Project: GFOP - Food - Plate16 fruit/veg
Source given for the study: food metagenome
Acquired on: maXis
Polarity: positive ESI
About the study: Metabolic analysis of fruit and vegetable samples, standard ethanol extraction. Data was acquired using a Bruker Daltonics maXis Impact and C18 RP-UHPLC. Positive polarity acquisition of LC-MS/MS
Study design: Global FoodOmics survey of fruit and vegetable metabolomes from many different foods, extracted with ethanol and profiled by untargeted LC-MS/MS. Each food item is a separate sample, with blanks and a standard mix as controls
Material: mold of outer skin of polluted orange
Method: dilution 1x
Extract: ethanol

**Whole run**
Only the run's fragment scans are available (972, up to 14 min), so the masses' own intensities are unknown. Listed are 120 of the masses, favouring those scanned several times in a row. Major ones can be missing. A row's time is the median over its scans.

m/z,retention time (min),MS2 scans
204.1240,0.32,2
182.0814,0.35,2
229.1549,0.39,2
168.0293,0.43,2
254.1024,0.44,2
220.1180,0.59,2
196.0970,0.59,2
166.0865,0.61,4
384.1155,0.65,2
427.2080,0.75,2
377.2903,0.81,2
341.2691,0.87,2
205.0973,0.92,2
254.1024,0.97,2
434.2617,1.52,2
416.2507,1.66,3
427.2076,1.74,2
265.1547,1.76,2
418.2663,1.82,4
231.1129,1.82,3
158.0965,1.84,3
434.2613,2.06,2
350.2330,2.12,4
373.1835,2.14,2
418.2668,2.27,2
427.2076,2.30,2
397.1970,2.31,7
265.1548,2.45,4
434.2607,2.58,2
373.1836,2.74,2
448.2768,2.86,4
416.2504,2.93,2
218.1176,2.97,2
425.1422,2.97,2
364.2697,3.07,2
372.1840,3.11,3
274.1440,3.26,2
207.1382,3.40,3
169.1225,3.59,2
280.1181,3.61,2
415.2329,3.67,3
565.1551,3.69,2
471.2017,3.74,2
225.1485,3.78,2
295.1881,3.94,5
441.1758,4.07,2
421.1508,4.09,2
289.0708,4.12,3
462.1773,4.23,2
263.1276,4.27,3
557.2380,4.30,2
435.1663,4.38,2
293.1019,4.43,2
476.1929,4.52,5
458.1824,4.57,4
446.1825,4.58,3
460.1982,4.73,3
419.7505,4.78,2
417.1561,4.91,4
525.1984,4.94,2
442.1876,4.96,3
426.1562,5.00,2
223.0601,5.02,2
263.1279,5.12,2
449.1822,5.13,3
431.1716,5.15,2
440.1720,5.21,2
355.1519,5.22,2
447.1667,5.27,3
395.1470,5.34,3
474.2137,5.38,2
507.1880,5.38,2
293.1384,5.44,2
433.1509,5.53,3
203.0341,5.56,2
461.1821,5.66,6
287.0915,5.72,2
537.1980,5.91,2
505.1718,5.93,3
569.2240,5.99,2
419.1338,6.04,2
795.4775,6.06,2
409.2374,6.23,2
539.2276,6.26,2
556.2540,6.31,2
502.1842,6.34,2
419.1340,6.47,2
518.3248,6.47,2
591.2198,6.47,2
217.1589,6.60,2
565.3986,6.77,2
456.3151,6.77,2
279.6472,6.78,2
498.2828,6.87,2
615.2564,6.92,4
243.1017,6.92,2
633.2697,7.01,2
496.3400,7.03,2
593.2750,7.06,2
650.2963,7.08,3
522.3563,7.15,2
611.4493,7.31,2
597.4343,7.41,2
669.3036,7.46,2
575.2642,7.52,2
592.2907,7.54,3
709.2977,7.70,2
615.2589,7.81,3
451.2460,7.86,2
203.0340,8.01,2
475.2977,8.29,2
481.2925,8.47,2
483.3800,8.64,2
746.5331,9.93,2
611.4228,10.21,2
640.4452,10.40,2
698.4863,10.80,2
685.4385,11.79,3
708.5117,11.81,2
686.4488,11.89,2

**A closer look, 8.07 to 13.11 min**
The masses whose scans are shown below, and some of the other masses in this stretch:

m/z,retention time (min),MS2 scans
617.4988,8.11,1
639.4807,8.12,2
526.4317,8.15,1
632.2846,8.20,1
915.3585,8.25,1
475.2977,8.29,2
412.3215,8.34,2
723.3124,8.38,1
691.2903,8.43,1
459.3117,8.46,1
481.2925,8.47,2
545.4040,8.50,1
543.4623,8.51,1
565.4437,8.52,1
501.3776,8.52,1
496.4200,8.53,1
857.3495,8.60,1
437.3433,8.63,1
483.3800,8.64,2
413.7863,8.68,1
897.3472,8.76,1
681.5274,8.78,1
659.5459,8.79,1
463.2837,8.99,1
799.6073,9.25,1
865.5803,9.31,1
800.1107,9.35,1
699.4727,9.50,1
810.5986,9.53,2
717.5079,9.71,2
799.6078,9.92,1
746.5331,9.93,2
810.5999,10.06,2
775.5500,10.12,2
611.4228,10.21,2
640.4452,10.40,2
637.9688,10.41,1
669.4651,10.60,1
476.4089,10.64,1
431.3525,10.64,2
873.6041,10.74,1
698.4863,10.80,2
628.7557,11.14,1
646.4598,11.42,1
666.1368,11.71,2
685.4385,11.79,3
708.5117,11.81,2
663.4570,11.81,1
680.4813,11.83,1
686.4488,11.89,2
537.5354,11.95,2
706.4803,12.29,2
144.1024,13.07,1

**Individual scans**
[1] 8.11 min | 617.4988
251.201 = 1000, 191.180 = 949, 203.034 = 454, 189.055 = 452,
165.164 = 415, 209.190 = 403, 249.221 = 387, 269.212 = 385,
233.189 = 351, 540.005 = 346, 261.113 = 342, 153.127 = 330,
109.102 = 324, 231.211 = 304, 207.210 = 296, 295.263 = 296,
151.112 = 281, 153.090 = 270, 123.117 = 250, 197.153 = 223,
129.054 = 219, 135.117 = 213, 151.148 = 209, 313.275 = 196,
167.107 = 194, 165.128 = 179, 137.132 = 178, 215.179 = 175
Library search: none. Formula: undetermined. Fragments with one fitting formula: 167.107 C10H15O2+, 165.164 C12H21+, 165.128 C11H17O+, 153.127 C10H17O+, 151.148 C11H19+, 151.112 C10H15O+, 137.132 C10H17+, 135.117 C10H15+, 129.054 C6H9O3+, 123.117 C9H15+, 109.102 C8H13+.

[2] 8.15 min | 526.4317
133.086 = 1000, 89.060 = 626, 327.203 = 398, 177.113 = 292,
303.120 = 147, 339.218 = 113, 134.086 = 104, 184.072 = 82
Likely formula C27H56O8 ([M+NH4]+, ion C27H60NO8+). Confidence 0.96. Class: Organooxygen compounds.
Chance of each structure for C27H56O8 [M+NH4]+:
CCCCCCCCCCCCCOCCOCCOCCOCCOCCOCCOCCO: 0.19
CCCCCCCCCCCC(C)OCCOCCOCCOCCOCCOCCOCCO (in silico): 0.10
other: 0.71

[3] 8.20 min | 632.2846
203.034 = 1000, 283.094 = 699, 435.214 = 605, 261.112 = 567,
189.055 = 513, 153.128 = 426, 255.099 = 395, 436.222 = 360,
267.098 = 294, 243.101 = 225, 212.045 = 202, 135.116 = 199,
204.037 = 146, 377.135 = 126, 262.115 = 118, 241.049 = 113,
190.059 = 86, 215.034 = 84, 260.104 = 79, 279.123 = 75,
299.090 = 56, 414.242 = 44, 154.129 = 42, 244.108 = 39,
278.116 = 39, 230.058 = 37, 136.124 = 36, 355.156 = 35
Tentative composition C36H42NO9+. This ion alone may not settle the call. Confidence 0.62.
Peaks:
135.116 C10H15+
153.128 C10H17O+
189.055 C11H9O3+
203.034 C11H7O4+
215.034 C12H7O4+
241.049 C14H9O4+
243.101 C15H15O3+
261.112 C15H17O4+
279.123 C15H19O5+
414.242 C28H32NO2+

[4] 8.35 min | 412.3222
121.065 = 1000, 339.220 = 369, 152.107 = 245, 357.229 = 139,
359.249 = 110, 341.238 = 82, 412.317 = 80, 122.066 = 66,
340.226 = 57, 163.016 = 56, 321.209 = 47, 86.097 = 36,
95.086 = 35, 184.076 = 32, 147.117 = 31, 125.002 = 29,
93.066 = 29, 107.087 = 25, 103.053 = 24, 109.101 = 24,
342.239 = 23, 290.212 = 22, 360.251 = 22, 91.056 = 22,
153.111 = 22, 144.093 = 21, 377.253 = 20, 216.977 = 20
Composition C27H42NO2+; not identified further. Confidence 1.00.
Peaks:
121.065 C8H9O+
152.107 C9H14NO+
412.317 precursor

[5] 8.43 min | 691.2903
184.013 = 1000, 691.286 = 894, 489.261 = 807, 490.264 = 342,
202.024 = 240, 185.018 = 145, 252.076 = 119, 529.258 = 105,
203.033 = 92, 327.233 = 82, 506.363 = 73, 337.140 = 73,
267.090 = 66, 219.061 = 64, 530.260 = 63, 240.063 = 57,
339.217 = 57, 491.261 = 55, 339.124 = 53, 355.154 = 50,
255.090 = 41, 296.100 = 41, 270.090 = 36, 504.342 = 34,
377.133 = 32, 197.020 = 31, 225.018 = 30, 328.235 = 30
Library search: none. Tentative formulas, best first: C37H48N4O3PS2+ 0.22.

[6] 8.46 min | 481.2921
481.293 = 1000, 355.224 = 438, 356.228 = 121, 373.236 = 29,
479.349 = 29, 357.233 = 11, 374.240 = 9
Likely formula C28H42O5 ([M+Na]+, ion C28H42NaO5+). Confidence 0.79.
Peaks:
355.224 C21H32NaO3+
373.236 C21H34NaO4+
481.293 precursor

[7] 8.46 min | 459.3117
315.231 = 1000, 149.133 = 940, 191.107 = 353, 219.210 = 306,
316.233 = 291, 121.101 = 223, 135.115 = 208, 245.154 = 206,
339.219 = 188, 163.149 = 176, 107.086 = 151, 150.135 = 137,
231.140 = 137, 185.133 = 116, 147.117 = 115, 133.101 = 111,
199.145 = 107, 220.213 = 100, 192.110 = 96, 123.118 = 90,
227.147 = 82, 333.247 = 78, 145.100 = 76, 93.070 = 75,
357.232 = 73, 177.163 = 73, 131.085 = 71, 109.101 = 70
Elutes with scan 6, and together they fit one molecule, C28H42O5, as [M+Na]+ there and [M+H]+ here. That would make the ion C28H43O5+.
Chance of each structure for C28H42O5 [M+H]+:
Chaxine B, CC(C)C(C)C=CC(C)C1CCC2C(=CC(=O)OC3(C)CCC(O)CC3=O)C(=O)CCC21C: 0.19
other: 0.81
Peaks:
93.070 C7H9+
107.086 C8H11+
109.101 C8H13+
121.101 C9H13+
131.085 C10H11+
133.101 C10H13+
145.100 C11H13+
147.117 C11H15+
149.133 C11H17+
163.149 C12H19+
185.133 C14H17+
191.107 C12H15O2+
219.210 C16H27+
245.154 C16H21O2+
315.231 C21H31O2+

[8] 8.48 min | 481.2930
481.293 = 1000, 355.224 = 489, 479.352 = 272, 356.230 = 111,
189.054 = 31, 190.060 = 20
Likely formula C28H42O5 ([M+Na]+, ion C28H42NaO5+). This scan alone may not settle the call. Confidence 0.74.
Chance of each structure for C28H42O5 [M+Na]+:
Chaxine B, CC(C)C(C)C=CC(C)C1CCC2C(=CC(=O)OC3(C)CCC(O)CC3=O)C(=O)CCC21C: 0.29
other: 0.71
Peaks:
189.054 C11H9O3+
355.224 C21H32NaO3+
481.293 precursor

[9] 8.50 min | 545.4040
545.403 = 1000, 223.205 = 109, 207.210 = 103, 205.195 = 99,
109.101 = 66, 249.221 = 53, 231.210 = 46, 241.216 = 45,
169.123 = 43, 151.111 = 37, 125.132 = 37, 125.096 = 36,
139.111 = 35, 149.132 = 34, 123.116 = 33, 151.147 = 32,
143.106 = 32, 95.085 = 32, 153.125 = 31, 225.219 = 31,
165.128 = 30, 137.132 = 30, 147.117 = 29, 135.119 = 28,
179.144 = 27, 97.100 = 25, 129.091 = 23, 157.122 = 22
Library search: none. Tentative formulas, best first: C30H57O8+ 0.23. Fragments with one fitting formula: 169.123 C10H17O2+, 157.122 C9H17O2+, 147.117 C11H15+, 143.106 C8H15O2+, 129.091 C7H13O2+, 125.096 C8H13O+, 109.101 C8H13+.

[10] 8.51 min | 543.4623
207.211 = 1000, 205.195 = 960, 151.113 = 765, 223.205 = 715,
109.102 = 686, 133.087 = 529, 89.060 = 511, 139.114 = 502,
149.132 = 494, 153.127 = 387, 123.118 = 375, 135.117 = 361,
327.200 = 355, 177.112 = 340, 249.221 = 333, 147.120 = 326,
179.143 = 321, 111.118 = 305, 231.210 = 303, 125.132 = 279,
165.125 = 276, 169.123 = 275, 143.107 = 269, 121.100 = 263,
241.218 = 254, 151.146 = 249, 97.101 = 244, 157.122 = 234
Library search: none. Formula: undetermined. Fragments with one fitting formula: 149.132 C11H17+, 143.107 C8H15O2+, 135.117 C10H15+, 109.102 C8H13+.

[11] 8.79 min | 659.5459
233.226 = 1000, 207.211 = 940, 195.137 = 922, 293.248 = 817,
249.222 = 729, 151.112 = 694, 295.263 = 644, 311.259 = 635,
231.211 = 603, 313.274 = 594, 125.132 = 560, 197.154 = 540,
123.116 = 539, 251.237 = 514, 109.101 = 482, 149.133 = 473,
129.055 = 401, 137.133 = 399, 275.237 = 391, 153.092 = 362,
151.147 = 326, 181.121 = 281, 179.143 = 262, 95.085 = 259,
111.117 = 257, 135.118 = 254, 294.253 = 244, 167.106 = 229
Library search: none. Tentative formulas, best first: C38H75O8+ 0.86. If right, neutral C38H74O8, [M+H]+. Assuming C38H75O8+: assigned product ions: 313.274 C19H37O3+, 311.259 C19H35O3+, 295.263 C19H35O2+, 293.248 C19H33O2+, 275.237 C19H31O+, 251.237 C17H31O+, 249.222 C17H29O+, 233.226 C17H29+, 231.211 C17H27+, 207.211 C15H27+, 197.154 C12H21O2+, 195.137 C12H19O2+, 179.143 C12H19O+, 167.106 C10H15O2+, 151.112 C10H15O+, 149.133 C11H17+, 137.133 C10H17+, 135.118 C10H15+, 129.055 C6H9O3+, 125.132 C9H17+, 111.117 C8H15+, 109.101 C8H13+, 95.085 C7H11+.

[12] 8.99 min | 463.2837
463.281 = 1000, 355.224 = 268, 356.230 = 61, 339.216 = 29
Likely formula C28H40O4 ([M+Na]+, ion C28H40NaO4+). Confidence 0.75.
Chance of each structure for C28H40O4 [M+Na]+:
Jiangxienone, CC(C)C(C)C=CC(C)C1CCC2C(=CC(=O)OC3(C)CCC=CC3=O)C(=O)CCC21C: 0.48
other: 0.52
Peaks:
355.224 C21H32NaO3+
463.281 precursor

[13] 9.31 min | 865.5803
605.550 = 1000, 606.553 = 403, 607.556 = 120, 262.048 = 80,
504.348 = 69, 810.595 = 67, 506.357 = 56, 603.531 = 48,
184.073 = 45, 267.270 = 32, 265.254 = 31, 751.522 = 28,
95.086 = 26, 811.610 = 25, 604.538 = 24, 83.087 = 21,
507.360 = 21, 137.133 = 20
Likely the lipid PI 36:1 (C45H85O13P, [M+H]+). This ion alone may not settle the call. Confidence 0.82.
Peaks:
605.550 C39H73O4+

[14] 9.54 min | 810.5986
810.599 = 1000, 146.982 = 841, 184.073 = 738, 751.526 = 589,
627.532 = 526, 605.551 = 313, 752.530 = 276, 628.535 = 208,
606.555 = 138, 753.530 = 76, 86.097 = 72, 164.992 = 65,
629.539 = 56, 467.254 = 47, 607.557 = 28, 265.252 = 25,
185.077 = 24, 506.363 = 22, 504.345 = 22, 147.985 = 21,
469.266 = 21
Composition C44H86NNaO8P+; not identified further. Confidence 0.95.
Peaks:
86.097 C5H12N+
146.982 C2H5NaO4P+
164.992 C2H7NaO5P+
467.254 C23H41NaO6P+
605.551 C39H73O4+
627.532 C39H72NaO4+
751.526 C41H77NaO8P+ loss of C3H9N
810.599 precursor

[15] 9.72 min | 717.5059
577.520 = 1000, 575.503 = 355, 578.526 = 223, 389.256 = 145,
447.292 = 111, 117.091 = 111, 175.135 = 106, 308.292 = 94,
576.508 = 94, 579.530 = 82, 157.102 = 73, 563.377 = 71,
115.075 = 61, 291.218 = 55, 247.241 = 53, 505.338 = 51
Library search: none. Formula: undetermined. Fragments with one fitting formula: 157.102 C12H13+, 117.091 C6H13O2+.

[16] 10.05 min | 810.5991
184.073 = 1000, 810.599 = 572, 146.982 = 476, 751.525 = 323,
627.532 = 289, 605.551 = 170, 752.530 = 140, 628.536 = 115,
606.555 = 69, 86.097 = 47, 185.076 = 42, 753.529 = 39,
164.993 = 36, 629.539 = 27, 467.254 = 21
Composition C44H86NNaO8P+; not identified further. Confidence 0.95. Class: Glycerophospholipids.
Peaks:
86.097 C5H12N+
146.982 C2H5NaO4P+
605.551 C39H73O4+
627.532 C39H72NaO4+
751.525 C41H77NaO8P+ loss of C3H9N
810.599 precursor

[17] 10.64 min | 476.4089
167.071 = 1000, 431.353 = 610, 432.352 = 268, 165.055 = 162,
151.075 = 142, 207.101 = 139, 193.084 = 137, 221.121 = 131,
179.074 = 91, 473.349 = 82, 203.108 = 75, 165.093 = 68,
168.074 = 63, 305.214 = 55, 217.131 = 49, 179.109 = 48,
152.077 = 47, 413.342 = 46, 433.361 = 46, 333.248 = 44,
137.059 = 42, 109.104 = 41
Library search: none. Tentative formulas, best first: C30H54NO3+ 0.34. Fragments with one fitting formula: 167.071 C9H11O3+.

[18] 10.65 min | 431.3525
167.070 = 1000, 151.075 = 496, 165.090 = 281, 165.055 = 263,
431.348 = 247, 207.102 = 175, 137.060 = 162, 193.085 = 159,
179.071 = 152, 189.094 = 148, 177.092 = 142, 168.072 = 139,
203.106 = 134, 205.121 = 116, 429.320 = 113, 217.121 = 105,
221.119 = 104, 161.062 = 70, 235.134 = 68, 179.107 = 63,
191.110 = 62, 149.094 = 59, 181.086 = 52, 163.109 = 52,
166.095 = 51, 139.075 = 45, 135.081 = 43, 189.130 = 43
Likely formula C28H46O3 ([M+H]+, ion C28H47O3+). Confidence 0.71.
Chance of each structure for C28H46O3 [M+H]+:
CC1=C(C)C2=C(CCC(C)(CCCC(C)CCCC(C)CCCC(C)C)O2)C(=O)C1=O: 0.11
CC(=CCC1=C(O)C(C)=C(C)C(=O)C1=O)CCCC(C)CCCC(C)CCCC(C)C: 0.06
Cc1c(O)cc2c(c1C)OC(C)(CCCC(C)CCCC(C)CCCC(C)C)CC2=O: 0.05
Cc1c(O)cc2c(c1C=O)OC(C)(CCCC(C)CCCC(C)CCCC(C)C)CC2: 0.03
other: 0.75
Peaks:
135.081 C9H11O+
137.060 C8H9O2+
139.075 C8H11O2+
151.075 C9H11O2+
165.055 C9H9O3+
167.070 C9H11O3+
179.071 C10H11O3+
179.107 C11H15O2+
181.086 C10H13O3+
193.085 C11H13O3+
203.106 C13H15O2+
207.102 C12H15O3+
431.348 precursor

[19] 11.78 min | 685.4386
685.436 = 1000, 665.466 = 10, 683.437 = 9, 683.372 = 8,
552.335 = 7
Tentative composition C42H63NaO4P+. This ion alone may not settle the call.

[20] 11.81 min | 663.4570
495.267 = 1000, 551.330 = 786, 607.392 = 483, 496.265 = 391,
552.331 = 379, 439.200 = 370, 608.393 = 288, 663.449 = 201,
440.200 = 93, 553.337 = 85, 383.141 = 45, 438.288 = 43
[M+H]+ of C42H63O4P, probably Tris(2,4-di-tert-butylphenyl)phosphate, CC(C)(C)c1ccc(OP(=O)(Oc2ccc(C(C)(C)C)cc2C(C)(C)C)Oc2ccc(C(C)(C)C)cc2C(C)(C)C)c(C(C)(C)C)c1. Confidence 0.84.
Chance of each structure for C42H63O4P [M+H]+:
Tris(2,4-di-tert-butylphenyl)phosphate, CC(C)(C)c1ccc(OP(=O)(Oc2ccc(C(C)(C)C)cc2C(C)(C)C)Oc2ccc(C(C)(C)C)cc2C(C)(C)C)c(C(C)(C)C)c1: 0.84
other: 0.16
Peaks:
383.141 C22H24O4P+
495.267 C30H40O4P+
551.330 C34H48O4P+
607.392 C38H56O4P+ loss of C4H8
663.449 precursor

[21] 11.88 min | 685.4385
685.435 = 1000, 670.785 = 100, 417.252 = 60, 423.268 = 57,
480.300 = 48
Elutes with scan 20, and the two masses fit one molecule, C42H63O4P, as [M+H]+ there and [M+Na]+ here. That would make the ion C42H63NaO4P+.

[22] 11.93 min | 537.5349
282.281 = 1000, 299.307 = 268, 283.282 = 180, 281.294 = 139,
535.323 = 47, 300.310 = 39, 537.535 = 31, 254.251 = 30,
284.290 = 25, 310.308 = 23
Composition C34H69N2O2+; not identified further.

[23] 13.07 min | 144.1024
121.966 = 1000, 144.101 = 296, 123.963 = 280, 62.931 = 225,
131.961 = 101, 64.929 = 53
Reads as inorganic or metal-containing ion. Confidence 0.80.

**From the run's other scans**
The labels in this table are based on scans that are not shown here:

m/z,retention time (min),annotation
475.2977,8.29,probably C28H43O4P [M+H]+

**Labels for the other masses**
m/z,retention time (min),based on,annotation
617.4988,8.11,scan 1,unknown
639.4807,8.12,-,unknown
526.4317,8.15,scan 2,probably C27H56O8 [M+NH4]+
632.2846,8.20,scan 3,tentatively C36H42NO9+
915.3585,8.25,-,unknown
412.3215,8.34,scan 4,C27H42NO2+
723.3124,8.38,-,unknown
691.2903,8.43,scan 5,unknown
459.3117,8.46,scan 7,probably C28H42O5 [M+H]+
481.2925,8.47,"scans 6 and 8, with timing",probably [M+Na]+ of the molecule that gives 459.3117 (C28H42O5)
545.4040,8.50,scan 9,unknown
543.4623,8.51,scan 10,unknown
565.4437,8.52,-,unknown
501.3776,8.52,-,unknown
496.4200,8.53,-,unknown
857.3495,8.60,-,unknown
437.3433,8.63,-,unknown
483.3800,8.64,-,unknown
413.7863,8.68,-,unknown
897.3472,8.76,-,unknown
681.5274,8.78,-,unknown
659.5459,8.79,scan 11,unknown
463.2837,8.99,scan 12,probably C28H40O4 [M+Na]+
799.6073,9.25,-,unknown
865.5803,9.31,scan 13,"likely PI 36:1, C45H85O13P [M+H]+"
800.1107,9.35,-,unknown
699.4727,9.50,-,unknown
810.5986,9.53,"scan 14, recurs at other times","C44H86NNaO8P+ (perhaps background, or a peak's tail)"
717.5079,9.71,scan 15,unknown
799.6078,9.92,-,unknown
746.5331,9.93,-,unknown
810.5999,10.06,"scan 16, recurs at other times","C44H86NNaO8P+ (perhaps background, or a peak's tail)"
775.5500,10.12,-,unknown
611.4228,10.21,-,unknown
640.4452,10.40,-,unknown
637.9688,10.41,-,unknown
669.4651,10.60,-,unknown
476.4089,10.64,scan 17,unknown
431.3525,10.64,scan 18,probably C28H46O3 [M+H]+
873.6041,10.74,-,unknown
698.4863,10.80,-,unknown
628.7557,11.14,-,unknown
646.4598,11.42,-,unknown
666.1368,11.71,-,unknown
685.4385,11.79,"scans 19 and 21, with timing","probably [M+Na]+ of the molecule that gives 663.4570 (likely Tris(2,4-di-tert-butylphenyl)phosphate), usually a lab contaminant"
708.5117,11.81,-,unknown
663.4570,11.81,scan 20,"likely Tris(2,4-di-tert-butylphenyl)phosphate, C42H63O4P [M+H]+, usually a lab contaminant"
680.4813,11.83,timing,"probably [M+NH4]+ of the molecule that gives 663.4570 (likely Tris(2,4-di-tert-butylphenyl)phosphate), usually a lab contaminant"
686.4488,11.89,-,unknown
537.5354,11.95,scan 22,probably C34H69N2O2+
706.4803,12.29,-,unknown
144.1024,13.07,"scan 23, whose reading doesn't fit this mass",unknown

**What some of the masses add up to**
- At 8.46 min, 2 masses probably come from one molecule, C28H42O5: 459.3117 [M+H]+ and 481.2925 [M+Na]+.
- At 11.81 min, 3 masses probably come from one molecule, likely Tris(2,4-di-tert-butylphenyl)phosphate (C42H63O4P), usually a lab contaminant: 663.4570 [M+H]+, 685.4385 [M+Na]+ and 680.4813 [M+NH4]+.